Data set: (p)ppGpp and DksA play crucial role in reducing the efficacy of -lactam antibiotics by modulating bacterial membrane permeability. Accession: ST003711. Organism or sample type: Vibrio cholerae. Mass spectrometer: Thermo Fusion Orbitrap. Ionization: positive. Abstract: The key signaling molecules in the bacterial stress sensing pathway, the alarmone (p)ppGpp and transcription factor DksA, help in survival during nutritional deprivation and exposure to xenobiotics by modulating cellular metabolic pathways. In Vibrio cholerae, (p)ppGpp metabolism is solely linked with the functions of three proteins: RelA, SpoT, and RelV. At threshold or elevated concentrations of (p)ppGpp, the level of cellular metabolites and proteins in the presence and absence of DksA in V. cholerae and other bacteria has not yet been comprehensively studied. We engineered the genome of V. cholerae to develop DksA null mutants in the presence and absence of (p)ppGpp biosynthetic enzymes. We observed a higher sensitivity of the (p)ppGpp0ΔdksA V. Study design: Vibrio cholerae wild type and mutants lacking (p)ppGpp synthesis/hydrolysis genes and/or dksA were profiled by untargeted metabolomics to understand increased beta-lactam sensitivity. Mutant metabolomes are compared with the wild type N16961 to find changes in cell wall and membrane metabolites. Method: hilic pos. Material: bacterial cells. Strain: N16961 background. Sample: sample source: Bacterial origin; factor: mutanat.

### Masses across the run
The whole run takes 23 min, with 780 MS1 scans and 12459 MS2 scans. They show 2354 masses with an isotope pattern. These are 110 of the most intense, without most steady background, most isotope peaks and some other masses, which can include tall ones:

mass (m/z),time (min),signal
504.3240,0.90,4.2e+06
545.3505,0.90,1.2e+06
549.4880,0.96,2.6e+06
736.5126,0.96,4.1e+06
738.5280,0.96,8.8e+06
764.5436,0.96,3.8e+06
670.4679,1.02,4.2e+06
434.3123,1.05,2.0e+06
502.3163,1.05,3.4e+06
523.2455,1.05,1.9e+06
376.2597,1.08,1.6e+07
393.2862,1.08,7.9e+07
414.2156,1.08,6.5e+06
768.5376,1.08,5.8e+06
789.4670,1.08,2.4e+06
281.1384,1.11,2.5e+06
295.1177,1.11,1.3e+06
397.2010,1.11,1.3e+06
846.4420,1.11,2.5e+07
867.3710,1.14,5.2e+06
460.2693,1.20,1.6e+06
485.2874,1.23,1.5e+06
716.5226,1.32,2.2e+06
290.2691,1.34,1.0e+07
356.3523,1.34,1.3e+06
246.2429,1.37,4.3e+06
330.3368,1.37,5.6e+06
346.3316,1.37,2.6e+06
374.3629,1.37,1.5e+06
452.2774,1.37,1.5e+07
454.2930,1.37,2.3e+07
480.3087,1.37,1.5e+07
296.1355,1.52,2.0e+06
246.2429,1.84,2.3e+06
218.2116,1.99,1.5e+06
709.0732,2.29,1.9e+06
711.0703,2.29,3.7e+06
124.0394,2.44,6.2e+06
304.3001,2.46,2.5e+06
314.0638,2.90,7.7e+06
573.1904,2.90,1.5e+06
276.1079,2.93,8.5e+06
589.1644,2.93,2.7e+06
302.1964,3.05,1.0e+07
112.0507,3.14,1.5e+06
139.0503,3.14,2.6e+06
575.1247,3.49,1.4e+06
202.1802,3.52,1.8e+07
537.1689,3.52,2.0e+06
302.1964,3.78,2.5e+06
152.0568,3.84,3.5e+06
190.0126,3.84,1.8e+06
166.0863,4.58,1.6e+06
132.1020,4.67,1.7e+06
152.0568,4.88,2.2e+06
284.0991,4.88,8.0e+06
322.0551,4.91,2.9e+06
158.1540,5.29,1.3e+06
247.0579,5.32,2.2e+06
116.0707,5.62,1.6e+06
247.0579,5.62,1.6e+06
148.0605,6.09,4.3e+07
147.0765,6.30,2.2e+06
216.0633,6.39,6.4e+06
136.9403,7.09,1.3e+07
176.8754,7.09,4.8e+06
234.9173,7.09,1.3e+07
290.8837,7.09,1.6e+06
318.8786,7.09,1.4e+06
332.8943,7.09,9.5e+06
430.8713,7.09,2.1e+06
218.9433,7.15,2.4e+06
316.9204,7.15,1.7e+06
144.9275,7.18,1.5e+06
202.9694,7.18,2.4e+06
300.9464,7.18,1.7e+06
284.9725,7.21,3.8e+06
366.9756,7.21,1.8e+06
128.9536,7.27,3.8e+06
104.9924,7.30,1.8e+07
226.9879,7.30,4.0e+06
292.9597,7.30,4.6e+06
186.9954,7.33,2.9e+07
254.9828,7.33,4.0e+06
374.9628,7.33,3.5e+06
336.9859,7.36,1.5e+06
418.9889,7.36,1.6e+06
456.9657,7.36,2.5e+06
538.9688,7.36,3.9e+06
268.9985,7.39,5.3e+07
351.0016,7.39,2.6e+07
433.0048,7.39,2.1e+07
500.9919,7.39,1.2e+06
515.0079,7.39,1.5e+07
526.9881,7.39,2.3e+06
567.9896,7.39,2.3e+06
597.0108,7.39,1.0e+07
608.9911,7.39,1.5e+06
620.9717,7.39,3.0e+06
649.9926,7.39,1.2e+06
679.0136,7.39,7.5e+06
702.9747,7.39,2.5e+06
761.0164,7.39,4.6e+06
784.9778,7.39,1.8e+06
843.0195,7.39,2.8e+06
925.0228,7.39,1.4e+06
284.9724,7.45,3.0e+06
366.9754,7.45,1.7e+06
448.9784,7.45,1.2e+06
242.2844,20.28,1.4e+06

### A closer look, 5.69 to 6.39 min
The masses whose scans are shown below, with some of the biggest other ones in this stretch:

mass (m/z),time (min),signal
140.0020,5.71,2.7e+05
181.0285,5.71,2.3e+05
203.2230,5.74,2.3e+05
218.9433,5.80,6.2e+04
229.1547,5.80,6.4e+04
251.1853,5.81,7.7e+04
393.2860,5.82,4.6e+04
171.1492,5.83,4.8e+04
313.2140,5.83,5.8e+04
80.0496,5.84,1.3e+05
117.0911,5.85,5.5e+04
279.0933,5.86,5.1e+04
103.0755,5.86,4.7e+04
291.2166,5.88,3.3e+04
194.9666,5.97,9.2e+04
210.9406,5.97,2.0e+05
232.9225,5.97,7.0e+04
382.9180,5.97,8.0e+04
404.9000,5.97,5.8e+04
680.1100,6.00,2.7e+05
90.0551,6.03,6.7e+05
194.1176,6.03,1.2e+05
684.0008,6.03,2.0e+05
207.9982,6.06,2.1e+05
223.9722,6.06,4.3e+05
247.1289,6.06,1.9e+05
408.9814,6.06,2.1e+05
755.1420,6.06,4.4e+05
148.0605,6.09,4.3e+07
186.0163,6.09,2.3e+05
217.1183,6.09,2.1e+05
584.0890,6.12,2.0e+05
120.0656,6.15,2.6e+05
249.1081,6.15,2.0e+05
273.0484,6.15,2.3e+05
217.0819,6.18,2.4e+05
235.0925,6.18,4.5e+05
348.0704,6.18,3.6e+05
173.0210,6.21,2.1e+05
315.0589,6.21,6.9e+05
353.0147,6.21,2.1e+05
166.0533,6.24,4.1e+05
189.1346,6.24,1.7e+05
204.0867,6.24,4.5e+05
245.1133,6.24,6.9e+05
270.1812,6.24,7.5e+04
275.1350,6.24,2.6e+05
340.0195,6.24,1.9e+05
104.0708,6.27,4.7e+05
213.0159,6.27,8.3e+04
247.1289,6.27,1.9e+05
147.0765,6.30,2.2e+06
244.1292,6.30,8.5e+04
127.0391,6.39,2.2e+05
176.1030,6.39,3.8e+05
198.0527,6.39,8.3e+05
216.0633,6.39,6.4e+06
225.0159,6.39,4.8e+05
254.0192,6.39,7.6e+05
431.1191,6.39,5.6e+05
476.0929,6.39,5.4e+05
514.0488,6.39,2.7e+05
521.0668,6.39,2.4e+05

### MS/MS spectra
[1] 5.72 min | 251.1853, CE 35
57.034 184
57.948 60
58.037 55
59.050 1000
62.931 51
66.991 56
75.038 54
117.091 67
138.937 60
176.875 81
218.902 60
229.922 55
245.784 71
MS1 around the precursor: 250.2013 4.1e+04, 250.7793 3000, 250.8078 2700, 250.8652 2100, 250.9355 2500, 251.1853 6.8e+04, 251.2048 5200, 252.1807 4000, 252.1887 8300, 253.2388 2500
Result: [M+H]+ of C12H26O5; best candidate, uncertain: Tetrapropylene glycol, CC(O)COC(C)COC(C)COC(C)CO. This scan alone may not settle the call. (p = 0.51).
Annotated peaks: 57.034 C3H5O+ | 59.050 C3H7O+ | 117.091 C6H13O2+
Ranked candidates for C12H26O5 [M+H]+: 51% Tetrapropylene glycol, CC(O)COC(C)COC(C)COC(C)CO | 9% CC(O)COC(C)COCC(C)OCC(C)O | 4% CCC(O)OC(C)COCC(C)OC(O)CC | 3% 1-[2-[2-(2-hydroxypropoxy)propoxy]propoxy]propan-2-ol, CC(O)COCC(C)OCC(C)OCC(C)O | 33% something else

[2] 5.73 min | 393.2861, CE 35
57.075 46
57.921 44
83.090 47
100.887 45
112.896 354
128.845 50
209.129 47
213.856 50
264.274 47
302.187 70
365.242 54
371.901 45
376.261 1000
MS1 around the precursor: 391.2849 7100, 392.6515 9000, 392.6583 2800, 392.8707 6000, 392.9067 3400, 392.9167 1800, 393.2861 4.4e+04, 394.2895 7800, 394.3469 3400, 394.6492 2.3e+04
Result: [M+NH4]+ of C21H33N3O3; best candidate, uncertain: CC(C)(C)C(=O)Nc1cc(NC(=O)C(C)(C)C)cc(NC(=O)C(C)(C)C)c1. This scan alone may not settle the call. (p = 0.61).
Annotated peaks: 209.129 C11H17N2O2+ | 376.261 C21H34N3O3+ loss of NH3
Ranked candidates for C21H33N3O3 [M+NH4]+: 61% CC(C)(C)C(=O)Nc1cc(NC(=O)C(C)(C)C)cc(NC(=O)C(C)(C)C)c1 | 4% N-[3,5-bis(2-methylbutanoylamino)phenyl]-2-methylbutanamide, CCC(C)C(=O)Nc1cc(NC(=O)C(C)CC)cc(NC(=O)C(C)CC)c1 | 35% something else

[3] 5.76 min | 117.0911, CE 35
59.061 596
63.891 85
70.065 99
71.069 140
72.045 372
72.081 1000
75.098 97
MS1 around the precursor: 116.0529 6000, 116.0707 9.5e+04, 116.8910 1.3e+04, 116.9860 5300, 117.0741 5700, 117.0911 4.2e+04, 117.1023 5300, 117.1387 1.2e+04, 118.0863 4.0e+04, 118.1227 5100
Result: Tentative composition C6H13O2+. Possibly formed in the source. Some main peaks are unassigned, so the spectrum may be mixed. The spectrum may be mixed.

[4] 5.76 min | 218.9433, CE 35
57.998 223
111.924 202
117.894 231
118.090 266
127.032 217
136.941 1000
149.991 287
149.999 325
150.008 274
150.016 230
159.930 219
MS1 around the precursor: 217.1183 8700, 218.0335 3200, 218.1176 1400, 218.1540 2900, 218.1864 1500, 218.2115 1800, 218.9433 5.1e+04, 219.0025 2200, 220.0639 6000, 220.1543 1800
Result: Reads as inorganic or metal-containing ion. This scan alone may not settle the call. (p = 0.78)

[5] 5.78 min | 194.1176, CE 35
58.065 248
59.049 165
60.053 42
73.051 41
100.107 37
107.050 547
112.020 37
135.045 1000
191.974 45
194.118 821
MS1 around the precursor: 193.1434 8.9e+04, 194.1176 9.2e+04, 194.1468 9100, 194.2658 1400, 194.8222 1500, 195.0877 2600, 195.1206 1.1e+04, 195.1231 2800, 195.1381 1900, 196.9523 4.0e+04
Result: Ion C11H16NO2+, likely [M]+ of C11H16NO2; structure open. (p = 0.85).
Annotated peaks: 58.065 C3H8N+ | 59.049 C3H7O+ | 107.050 C7H7O+ loss of C4H9NO | 135.045 C8H7O2+ loss of C3H9N | 194.118 C11H16NO2+ (precursor)
Ranked candidates for C11H16NO2 [M]+: 55% (4-carboxyphenyl)methyl-trimethylazanium, C[N+](C)(C)Cc1ccc(C(=O)O)cc1 | 6% (3-carboxyphenyl)methyl-trimethylazanium, C[N+](C)(C)Cc1cccc(C(=O)O)c1 | 39% something else

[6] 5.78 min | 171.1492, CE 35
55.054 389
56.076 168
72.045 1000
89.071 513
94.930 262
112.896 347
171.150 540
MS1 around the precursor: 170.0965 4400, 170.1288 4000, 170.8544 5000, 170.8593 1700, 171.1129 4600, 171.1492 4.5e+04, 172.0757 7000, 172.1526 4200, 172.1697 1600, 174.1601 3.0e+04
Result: [M+H]+ of C9H18N2O; best candidate, uncertain: 3-Cyclohexyl-1,1-dimethylurea, CN(C)C(=O)NC1CCCCC1. (p = 0.60).
Annotated peaks: 55.054 C4H7+ | 72.045 C3H6NO+ loss of C6H13N | 89.071 C3H9N2O+ loss of C6H10 | 171.150 C9H19N2O+ (precursor)
Ranked candidates for C9H18N2O [M+H]+: 60% 3-Cyclohexyl-1,1-dimethylurea, CN(C)C(=O)NC1CCCCC1 | 5% N,N,4,4,6-pentamethyl-5,6-dihydro-1,3-oxazin-2-amine, CC1CC(C)(C)N=C(N(C)C)O1 | 35% something else

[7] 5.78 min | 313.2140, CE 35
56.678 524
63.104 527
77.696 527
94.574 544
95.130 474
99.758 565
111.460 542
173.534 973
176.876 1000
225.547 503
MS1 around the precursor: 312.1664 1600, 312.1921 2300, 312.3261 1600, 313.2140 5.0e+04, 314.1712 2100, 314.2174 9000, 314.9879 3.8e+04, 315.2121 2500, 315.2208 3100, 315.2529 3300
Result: Composition C16H34KO3+; not identified further. Another ion of the same compound would help confirm this. Some main peaks are unassigned, so the spectrum may be mixed.

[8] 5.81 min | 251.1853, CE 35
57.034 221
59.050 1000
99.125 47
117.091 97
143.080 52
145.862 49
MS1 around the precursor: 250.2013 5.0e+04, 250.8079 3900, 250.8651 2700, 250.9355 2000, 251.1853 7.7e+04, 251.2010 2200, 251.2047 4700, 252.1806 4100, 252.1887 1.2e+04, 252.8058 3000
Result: [M+H]+ of C12H26O5; a weak lead is Tetrapropylene glycol, CC(O)COC(C)COC(C)COC(C)CO or something close to it. (p = 0.51). Class: Organooxygen compounds.
Annotated peaks: 57.034 C3H5O+ | 59.050 C3H7O+ | 117.091 C6H13O2+
Ranked candidates for C12H26O5 [M+H]+: 38% Tetrapropylene glycol, CC(O)COC(C)COC(C)COC(C)CO | 7% CC(O)COCC(C)OC(C)COCC(C)O | 6% 1-[2-[2-(2-hydroxypropoxy)propoxy]propoxy]propan-2-ol, CC(O)COCC(C)OCC(C)OCC(C)O | 4% 3-[3-[3-(3-hydroxypropoxy)propoxy]propoxy]propan-1-ol, OCCCOCCCOCCCOCCCO | 45% something else

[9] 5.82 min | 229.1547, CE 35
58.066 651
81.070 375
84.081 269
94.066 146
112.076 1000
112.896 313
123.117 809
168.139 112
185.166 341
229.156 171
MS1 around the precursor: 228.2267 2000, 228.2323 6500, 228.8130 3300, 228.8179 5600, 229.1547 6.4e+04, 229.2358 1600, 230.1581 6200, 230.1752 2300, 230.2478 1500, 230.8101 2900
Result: [M+H]+ of C11H20N2O3; best candidate, uncertain: CC1(C)CC(NC(=O)C(=O)O)CC(C)(C)N1. (p = 0.55).
Annotated peaks: 58.066 C3H8N+ | 81.070 C6H9+ | 84.081 C5H10N+ | 94.066 C6H8N+ | 112.076 C6H10NO+ | 123.117 C9H15+ | 168.139 C10H18NO+ loss of CH3NO2 | 185.166 C10H21N2O+ loss of CO2 | 229.156 C11H21N2O3+ (precursor)
Ranked candidates for C11H20N2O3 [M+H]+: 55% CC1(C)CC(NC(=O)C(=O)O)CC(C)(C)N1 | 45% something else

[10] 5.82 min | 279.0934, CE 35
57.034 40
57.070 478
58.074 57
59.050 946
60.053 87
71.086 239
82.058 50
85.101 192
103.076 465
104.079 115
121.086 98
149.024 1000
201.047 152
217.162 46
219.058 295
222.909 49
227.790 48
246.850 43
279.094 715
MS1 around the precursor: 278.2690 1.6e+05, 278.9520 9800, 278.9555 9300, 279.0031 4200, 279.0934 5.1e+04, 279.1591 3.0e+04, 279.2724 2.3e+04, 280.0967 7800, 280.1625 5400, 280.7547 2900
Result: Tentative composition C18H16OP+. The spectrum may be mixed.

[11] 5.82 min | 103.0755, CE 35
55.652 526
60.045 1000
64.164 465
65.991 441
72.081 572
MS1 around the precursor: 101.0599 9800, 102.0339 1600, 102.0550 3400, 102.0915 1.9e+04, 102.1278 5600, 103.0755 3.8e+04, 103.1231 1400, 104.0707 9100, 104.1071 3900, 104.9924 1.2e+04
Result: Ion C5H11O2+, likely [M+H]+ of C5H10O2; structure open. Some main peaks are unassigned, so the spectrum may be mixed.

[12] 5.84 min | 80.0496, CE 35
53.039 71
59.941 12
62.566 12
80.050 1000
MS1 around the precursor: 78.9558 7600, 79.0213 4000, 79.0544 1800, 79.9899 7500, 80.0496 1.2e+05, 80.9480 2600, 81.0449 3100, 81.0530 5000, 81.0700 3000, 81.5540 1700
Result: Composition C5H6N+; not identified further. (p = 0.99).
Annotated peaks: 53.039 C4H5+ loss of HCN | 80.050 C5H6N+ (precursor)

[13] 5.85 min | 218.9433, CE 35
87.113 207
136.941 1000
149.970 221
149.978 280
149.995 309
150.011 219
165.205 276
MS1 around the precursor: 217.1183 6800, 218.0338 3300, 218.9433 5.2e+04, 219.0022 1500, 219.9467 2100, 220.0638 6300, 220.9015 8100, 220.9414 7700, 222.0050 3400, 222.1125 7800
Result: Reads as inorganic or metal-containing ion. (p = 0.80)

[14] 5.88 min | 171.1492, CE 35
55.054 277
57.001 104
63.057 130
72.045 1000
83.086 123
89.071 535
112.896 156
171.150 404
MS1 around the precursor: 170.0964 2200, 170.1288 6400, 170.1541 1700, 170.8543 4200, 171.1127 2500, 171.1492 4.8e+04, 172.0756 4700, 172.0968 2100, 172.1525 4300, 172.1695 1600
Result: [M+H]+ of C9H18N2O; best candidate, uncertain: 3-Cyclohexyl-1,1-dimethylurea, CN(C)C(=O)NC1CCCCC1. (p = 0.59).
Annotated peaks: 55.054 C4H7+ | 72.045 C3H6NO+ loss of C6H13N | 83.086 C6H11+ loss of C3H8N2O | 89.071 C3H9N2O+ loss of C6H10 | 171.150 C9H19N2O+ (precursor)
Ranked candidates for C9H18N2O [M+H]+: 59% 3-Cyclohexyl-1,1-dimethylurea, CN(C)C(=O)NC1CCCCC1 | 5% N,N,4,4,6-pentamethyl-5,6-dihydro-1,3-oxazin-2-amine, CC1CC(C)(C)N=C(N(C)C)O1 | 36% something else

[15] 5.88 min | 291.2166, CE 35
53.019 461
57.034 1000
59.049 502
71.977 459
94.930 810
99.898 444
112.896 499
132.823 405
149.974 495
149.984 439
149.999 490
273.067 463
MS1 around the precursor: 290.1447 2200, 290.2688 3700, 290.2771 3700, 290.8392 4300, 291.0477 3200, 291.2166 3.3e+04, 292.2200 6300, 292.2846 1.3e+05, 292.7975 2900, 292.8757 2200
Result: Tentative composition C15H31O5+. This scan alone may not settle the call. Some main peaks are unassigned, so the spectrum may be mixed.

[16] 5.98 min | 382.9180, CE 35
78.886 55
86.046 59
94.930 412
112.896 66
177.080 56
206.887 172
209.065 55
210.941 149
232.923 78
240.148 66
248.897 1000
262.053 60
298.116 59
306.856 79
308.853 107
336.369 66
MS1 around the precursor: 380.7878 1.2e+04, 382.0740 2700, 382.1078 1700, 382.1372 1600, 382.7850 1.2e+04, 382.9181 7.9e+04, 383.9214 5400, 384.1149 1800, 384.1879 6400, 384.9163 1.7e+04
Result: Reads as inorganic or metal-containing ion. (p = 0.80)

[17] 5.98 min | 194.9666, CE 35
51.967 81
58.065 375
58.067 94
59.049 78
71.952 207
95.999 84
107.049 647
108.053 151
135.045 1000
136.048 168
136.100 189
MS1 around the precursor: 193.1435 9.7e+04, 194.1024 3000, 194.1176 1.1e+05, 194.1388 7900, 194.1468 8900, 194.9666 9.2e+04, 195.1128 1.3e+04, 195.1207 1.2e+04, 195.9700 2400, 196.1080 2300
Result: Formula: undetermined. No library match.

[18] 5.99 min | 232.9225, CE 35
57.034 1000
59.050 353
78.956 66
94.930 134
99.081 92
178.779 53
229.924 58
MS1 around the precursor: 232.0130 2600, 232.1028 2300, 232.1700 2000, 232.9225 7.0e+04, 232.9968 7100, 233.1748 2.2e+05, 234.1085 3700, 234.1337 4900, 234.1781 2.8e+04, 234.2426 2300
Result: Formula: undetermined. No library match. The spectrum may be mixed.

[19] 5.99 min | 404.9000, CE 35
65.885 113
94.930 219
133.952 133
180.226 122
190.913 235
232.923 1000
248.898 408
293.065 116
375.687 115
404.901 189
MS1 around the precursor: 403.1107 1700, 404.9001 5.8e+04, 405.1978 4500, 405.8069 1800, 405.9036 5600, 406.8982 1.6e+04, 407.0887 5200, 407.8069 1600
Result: Reads as inorganic or metal-containing ion. (p = 0.80)

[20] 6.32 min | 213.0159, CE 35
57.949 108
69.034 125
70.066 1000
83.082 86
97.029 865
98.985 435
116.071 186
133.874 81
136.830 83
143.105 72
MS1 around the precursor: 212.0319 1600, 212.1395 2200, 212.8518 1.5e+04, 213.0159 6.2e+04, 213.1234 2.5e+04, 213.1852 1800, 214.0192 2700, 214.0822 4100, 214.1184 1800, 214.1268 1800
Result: Formula: undetermined. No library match.

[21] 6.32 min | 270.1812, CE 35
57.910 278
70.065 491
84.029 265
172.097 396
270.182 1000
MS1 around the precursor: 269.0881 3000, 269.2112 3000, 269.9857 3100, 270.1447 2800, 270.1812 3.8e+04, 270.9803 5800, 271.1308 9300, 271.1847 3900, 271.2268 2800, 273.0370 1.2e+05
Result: Tentative composition C13H24N3O3+. This scan alone may not settle the call. (p = 0.78).
Annotated peaks: 70.065 C4H8N+ | 172.097 C8H14NO3+ loss of C5H10N2 | 270.182 C13H24N3O3+ (precursor)

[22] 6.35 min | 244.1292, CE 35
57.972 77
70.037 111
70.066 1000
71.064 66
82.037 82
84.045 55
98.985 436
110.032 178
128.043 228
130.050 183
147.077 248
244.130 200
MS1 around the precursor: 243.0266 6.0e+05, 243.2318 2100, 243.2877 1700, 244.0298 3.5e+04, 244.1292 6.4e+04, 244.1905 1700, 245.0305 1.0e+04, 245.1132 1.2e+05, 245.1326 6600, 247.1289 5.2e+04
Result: Tentative composition C10H18N3O4+. (p = 0.85). Class: Carboxylic acids and derivatives.
Annotated peaks: 70.066 C4H8N+ | 84.045 C4H6NO+ | 130.050 C5H8NO3+ | 147.077 C5H11N2O3+ loss of C5H7NO | 244.130 C10H18N3O4+ (precursor)
Ranked candidates for C10H17N3O4 [M+H]+: 20% Pro-Gln, NC(=O)CCC(NC(=O)C1CCCN1)C(=O)O | 4% Pro-Gly-Ala, CC(NC(=O)CNC(=O)C1CCCN1)C(=O)O | 76% something else

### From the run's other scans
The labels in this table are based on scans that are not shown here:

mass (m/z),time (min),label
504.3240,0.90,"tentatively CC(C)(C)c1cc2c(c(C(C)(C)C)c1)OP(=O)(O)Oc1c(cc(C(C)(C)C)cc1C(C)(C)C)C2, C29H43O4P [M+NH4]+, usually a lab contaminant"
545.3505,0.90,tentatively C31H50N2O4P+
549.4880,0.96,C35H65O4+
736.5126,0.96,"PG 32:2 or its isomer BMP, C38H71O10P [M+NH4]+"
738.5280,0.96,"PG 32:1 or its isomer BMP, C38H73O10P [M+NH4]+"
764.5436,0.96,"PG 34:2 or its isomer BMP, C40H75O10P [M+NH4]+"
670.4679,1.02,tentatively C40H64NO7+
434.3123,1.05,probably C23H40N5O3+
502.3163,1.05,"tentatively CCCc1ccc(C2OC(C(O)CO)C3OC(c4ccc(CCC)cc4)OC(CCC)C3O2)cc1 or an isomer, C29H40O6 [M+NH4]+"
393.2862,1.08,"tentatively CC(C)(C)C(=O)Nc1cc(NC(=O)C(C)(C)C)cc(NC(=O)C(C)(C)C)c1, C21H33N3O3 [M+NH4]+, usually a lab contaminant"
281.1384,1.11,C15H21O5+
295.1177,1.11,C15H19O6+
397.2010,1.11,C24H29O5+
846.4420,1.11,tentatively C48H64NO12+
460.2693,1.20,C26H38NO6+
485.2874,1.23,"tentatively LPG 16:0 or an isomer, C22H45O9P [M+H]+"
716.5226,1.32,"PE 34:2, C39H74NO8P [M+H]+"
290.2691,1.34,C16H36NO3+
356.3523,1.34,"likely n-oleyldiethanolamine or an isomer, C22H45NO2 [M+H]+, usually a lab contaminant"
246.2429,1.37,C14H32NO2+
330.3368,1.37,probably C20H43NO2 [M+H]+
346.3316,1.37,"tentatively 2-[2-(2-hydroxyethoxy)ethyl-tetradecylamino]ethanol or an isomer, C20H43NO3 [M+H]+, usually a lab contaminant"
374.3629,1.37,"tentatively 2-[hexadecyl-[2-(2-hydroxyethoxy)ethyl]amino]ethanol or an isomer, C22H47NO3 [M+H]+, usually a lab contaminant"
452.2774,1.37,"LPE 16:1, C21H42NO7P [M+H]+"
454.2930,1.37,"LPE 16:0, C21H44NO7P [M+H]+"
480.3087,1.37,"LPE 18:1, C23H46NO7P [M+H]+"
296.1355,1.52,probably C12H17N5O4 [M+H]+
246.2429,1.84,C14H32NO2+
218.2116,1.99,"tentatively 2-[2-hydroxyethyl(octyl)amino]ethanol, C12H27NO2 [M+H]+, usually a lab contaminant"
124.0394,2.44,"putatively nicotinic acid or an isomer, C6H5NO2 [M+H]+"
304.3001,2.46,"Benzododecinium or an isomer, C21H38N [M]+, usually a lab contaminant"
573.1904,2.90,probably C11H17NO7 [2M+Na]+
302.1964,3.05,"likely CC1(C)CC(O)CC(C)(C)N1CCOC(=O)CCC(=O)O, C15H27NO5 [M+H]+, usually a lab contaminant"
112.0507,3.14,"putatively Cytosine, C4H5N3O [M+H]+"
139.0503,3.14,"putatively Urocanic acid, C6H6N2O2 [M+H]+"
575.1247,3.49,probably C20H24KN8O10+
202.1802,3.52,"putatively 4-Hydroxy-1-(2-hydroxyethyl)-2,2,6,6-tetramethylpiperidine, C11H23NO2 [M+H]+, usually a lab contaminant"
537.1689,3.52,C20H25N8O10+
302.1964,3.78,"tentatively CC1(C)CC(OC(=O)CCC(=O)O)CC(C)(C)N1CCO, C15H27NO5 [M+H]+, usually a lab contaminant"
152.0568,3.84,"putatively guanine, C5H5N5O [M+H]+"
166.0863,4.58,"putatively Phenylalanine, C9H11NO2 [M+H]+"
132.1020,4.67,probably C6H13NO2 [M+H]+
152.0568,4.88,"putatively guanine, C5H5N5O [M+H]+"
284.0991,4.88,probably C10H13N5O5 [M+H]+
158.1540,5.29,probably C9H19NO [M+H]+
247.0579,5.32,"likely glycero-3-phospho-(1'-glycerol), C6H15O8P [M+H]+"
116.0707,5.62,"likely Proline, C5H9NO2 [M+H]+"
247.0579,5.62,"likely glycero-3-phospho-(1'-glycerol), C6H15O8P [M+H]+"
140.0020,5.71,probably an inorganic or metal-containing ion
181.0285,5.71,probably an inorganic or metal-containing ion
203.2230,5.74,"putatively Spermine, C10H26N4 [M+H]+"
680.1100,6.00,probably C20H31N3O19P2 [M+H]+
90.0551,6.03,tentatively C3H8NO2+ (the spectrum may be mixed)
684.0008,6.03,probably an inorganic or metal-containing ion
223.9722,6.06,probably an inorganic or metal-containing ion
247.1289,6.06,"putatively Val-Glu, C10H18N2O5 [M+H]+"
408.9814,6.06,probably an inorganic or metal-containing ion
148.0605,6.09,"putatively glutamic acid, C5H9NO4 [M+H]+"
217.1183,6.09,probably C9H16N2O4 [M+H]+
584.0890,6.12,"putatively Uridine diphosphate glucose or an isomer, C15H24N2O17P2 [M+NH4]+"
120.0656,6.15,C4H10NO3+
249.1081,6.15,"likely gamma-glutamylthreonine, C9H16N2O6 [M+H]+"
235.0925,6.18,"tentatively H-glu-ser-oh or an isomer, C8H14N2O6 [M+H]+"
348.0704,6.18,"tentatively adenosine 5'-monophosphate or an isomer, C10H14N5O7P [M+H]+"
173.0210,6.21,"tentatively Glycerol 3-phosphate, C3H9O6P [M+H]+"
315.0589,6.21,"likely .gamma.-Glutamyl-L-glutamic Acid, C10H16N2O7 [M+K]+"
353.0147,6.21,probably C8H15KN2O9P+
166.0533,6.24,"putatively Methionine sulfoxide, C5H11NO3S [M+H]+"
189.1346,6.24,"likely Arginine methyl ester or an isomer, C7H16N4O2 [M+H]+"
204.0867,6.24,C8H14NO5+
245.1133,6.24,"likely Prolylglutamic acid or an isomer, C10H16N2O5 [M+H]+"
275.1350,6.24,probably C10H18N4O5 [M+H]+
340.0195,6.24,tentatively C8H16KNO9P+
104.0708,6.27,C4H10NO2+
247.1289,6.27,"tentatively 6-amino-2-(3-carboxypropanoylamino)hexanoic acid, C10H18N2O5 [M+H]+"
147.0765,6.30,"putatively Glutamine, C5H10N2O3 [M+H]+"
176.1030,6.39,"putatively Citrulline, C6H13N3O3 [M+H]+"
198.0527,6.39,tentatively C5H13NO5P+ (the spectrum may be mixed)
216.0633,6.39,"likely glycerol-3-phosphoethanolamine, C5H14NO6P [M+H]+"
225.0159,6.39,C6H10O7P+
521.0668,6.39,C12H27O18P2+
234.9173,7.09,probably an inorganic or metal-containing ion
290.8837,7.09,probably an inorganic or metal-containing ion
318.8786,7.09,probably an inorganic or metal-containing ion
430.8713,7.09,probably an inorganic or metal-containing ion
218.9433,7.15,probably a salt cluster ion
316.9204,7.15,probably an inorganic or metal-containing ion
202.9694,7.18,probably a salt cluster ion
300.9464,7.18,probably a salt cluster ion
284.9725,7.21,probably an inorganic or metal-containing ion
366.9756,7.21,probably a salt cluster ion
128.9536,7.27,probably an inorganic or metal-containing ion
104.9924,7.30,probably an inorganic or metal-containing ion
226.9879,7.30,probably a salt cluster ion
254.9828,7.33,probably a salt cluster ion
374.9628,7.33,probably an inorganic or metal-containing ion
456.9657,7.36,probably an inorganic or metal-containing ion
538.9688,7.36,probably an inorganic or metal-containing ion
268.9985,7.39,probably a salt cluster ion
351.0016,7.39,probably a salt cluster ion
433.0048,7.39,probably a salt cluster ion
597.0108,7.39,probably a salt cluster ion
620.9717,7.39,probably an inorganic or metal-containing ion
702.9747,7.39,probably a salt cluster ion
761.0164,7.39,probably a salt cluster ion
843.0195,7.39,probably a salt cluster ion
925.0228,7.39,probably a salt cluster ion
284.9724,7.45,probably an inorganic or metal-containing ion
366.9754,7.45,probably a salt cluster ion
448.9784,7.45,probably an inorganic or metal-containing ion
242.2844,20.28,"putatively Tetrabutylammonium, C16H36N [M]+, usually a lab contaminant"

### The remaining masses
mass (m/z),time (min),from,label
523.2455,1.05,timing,probably [M+K]+ of the molecule that gives 502.3163 (C29H40O6)
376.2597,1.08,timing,"probably [M+H]+ of the molecule that gives 393.2862 (C21H33N3O3), usually a lab contaminant"
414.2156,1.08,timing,"probably [M+K]+ of the molecule that gives 393.2862 (C21H33N3O3), usually a lab contaminant"
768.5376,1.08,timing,"probably [2M+NH4]+ of the molecule that gives 393.2862 (C21H33N3O3), usually a lab contaminant"
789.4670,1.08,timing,"probably [2M+K]+ of the molecule that gives 393.2862 (C21H33N3O3), usually a lab contaminant"
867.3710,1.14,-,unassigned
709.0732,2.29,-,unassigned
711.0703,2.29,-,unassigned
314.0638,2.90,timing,probably [M+K]+ of the molecule that gives 573.1904 (C11H17NO7)
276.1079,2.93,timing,probably [M+H]+ of the molecule that gives 573.1904 (C11H17NO7)
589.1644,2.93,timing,probably [2M+K]+ of the molecule that gives 573.1904 (C11H17NO7)
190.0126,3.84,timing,probably [M+K]+ of the molecule that gives 152.0568 (putatively guanine)
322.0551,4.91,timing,probably [M+K]+ of the molecule that gives 284.0991 (C10H13N5O5)
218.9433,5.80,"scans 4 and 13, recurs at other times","probably an inorganic or metal-containing ion (perhaps background, or a peak's tail)"
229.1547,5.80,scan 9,"tentatively CC1(C)CC(NC(=O)C(=O)O)CC(C)(C)N1, C11H20N2O3 [M+H]+, usually a lab contaminant"
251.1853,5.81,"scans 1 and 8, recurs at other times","tentatively Tetrapropylene glycol, C12H26O5 [M+H]+, usually a lab contaminant (perhaps background, or a peak's tail)"
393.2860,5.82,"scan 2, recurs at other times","tentatively CC(C)(C)C(=O)Nc1cc(NC(=O)C(C)(C)C)cc(NC(=O)C(C)(C)C)c1, C21H33N3O3 [M+NH4]+, usually a lab contaminant (perhaps background, or a peak's tail)"
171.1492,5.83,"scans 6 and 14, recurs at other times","tentatively 3-Cyclohexyl-1,1-dimethylurea, C9H18N2O [M+H]+ (perhaps background, or a peak's tail)"
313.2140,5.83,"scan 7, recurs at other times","probably C16H34KO3+ (the spectrum may be mixed) (perhaps background, or a peak's tail)"
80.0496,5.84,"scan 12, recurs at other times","C5H6N+ (perhaps background, or a peak's tail)"
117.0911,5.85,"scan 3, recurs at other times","tentatively C6H13O2+ (the spectrum may be mixed) (perhaps background, or a peak's tail)"
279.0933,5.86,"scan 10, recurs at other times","tentatively C18H16OP+ (the spectrum may be mixed) (perhaps background, or a peak's tail)"
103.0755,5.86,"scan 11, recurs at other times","probably C5H10O2 [M+H]+ (the spectrum may be mixed) (perhaps background, or a peak's tail)"
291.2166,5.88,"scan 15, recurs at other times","tentatively C15H31O5+ (the spectrum may be mixed) (perhaps background, or a peak's tail)"
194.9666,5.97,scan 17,unassigned
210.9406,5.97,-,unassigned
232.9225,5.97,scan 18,unassigned
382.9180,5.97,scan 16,probably an inorganic or metal-containing ion
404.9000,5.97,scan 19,probably an inorganic or metal-containing ion
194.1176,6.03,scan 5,probably C11H16NO2 [M]+
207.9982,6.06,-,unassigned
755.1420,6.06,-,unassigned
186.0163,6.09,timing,probably [M+K]+ of the molecule that gives 148.0605 (putatively glutamic acid)
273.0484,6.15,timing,probably [M+K]+ of the molecule that gives 235.0925 (tentatively H-glu-ser-oh or an isomer)
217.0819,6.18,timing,probably [M+H-H2O]+ of the molecule that gives 235.0925 (tentatively H-glu-ser-oh or an isomer)
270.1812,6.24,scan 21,tentatively C13H24N3O3+
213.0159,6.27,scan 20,unassigned
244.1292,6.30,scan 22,tentatively C10H18N3O4+
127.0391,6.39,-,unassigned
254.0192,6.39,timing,probably [M+K]+ of the molecule that gives 216.0633 (likely glycerol-3-phosphoethanolamine)
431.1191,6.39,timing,probably [2M+H]+ of the molecule that gives 216.0633 (likely glycerol-3-phosphoethanolamine)
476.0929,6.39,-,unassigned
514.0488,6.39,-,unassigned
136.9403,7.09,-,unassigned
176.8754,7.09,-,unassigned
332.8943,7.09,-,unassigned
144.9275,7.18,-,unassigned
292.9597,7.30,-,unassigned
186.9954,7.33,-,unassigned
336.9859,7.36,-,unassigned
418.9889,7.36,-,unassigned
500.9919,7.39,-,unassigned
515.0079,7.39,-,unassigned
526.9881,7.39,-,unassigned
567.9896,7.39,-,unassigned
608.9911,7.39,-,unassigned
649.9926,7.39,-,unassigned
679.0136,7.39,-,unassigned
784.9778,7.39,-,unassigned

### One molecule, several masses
- At 1.05 min, 2 masses probably come from one molecule, tentatively CCCc1ccc(C2OC(C(O)CO)C3OC(c4ccc(CCC)cc4)OC(CCC)C3O2)cc1 or an isomer (C29H40O6): 502.3163 [M+NH4]+ and 523.2455 [M+K]+.
- At 1.08 min, 5 masses probably come from one molecule, tentatively CC(C)(C)C(=O)Nc1cc(NC(=O)C(C)(C)C)cc(NC(=O)C(C)(C)C)c1 (C21H33N3O3), usually a lab contaminant: 393.2862 [M+NH4]+, 376.2597 [M+H]+, 414.2156 [M+K]+, 768.5376 [2M+NH4]+ and 789.4670 [2M+K]+.
- At 2.90 min, 4 masses probably come from one molecule, C11H17NO7: 573.1904 [2M+Na]+, 276.1079 [M+H]+, 314.0638 [M+K]+ and 589.1644 [2M+K]+.
- At 3.84 min, 2 masses probably come from one molecule, putatively guanine (C5H5N5O): 152.0568 [M+H]+ and 190.0126 [M+K]+.
- At 4.88 min, 2 masses probably come from one molecule, C10H13N5O5: 284.0991 [M+H]+ and 322.0551 [M+K]+.
- At 6.09 min, 2 masses probably come from one molecule, putatively glutamic acid (C5H9NO4): 148.0605 [M+H]+ and 186.0163 [M+K]+.
- At 6.18 min, 3 masses probably come from one molecule, tentatively H-glu-ser-oh or an isomer (C8H14N2O6): 235.0925 [M+H]+, 273.0484 [M+K]+ and 217.0819 [M+H-H2O]+.
- At 6.39 min, 3 masses probably come from one molecule, likely glycerol-3-phosphoethanolamine (C5H14NO6P): 216.0633 [M+H]+, 254.0192 [M+K]+ and 431.1191 [2M+H]+.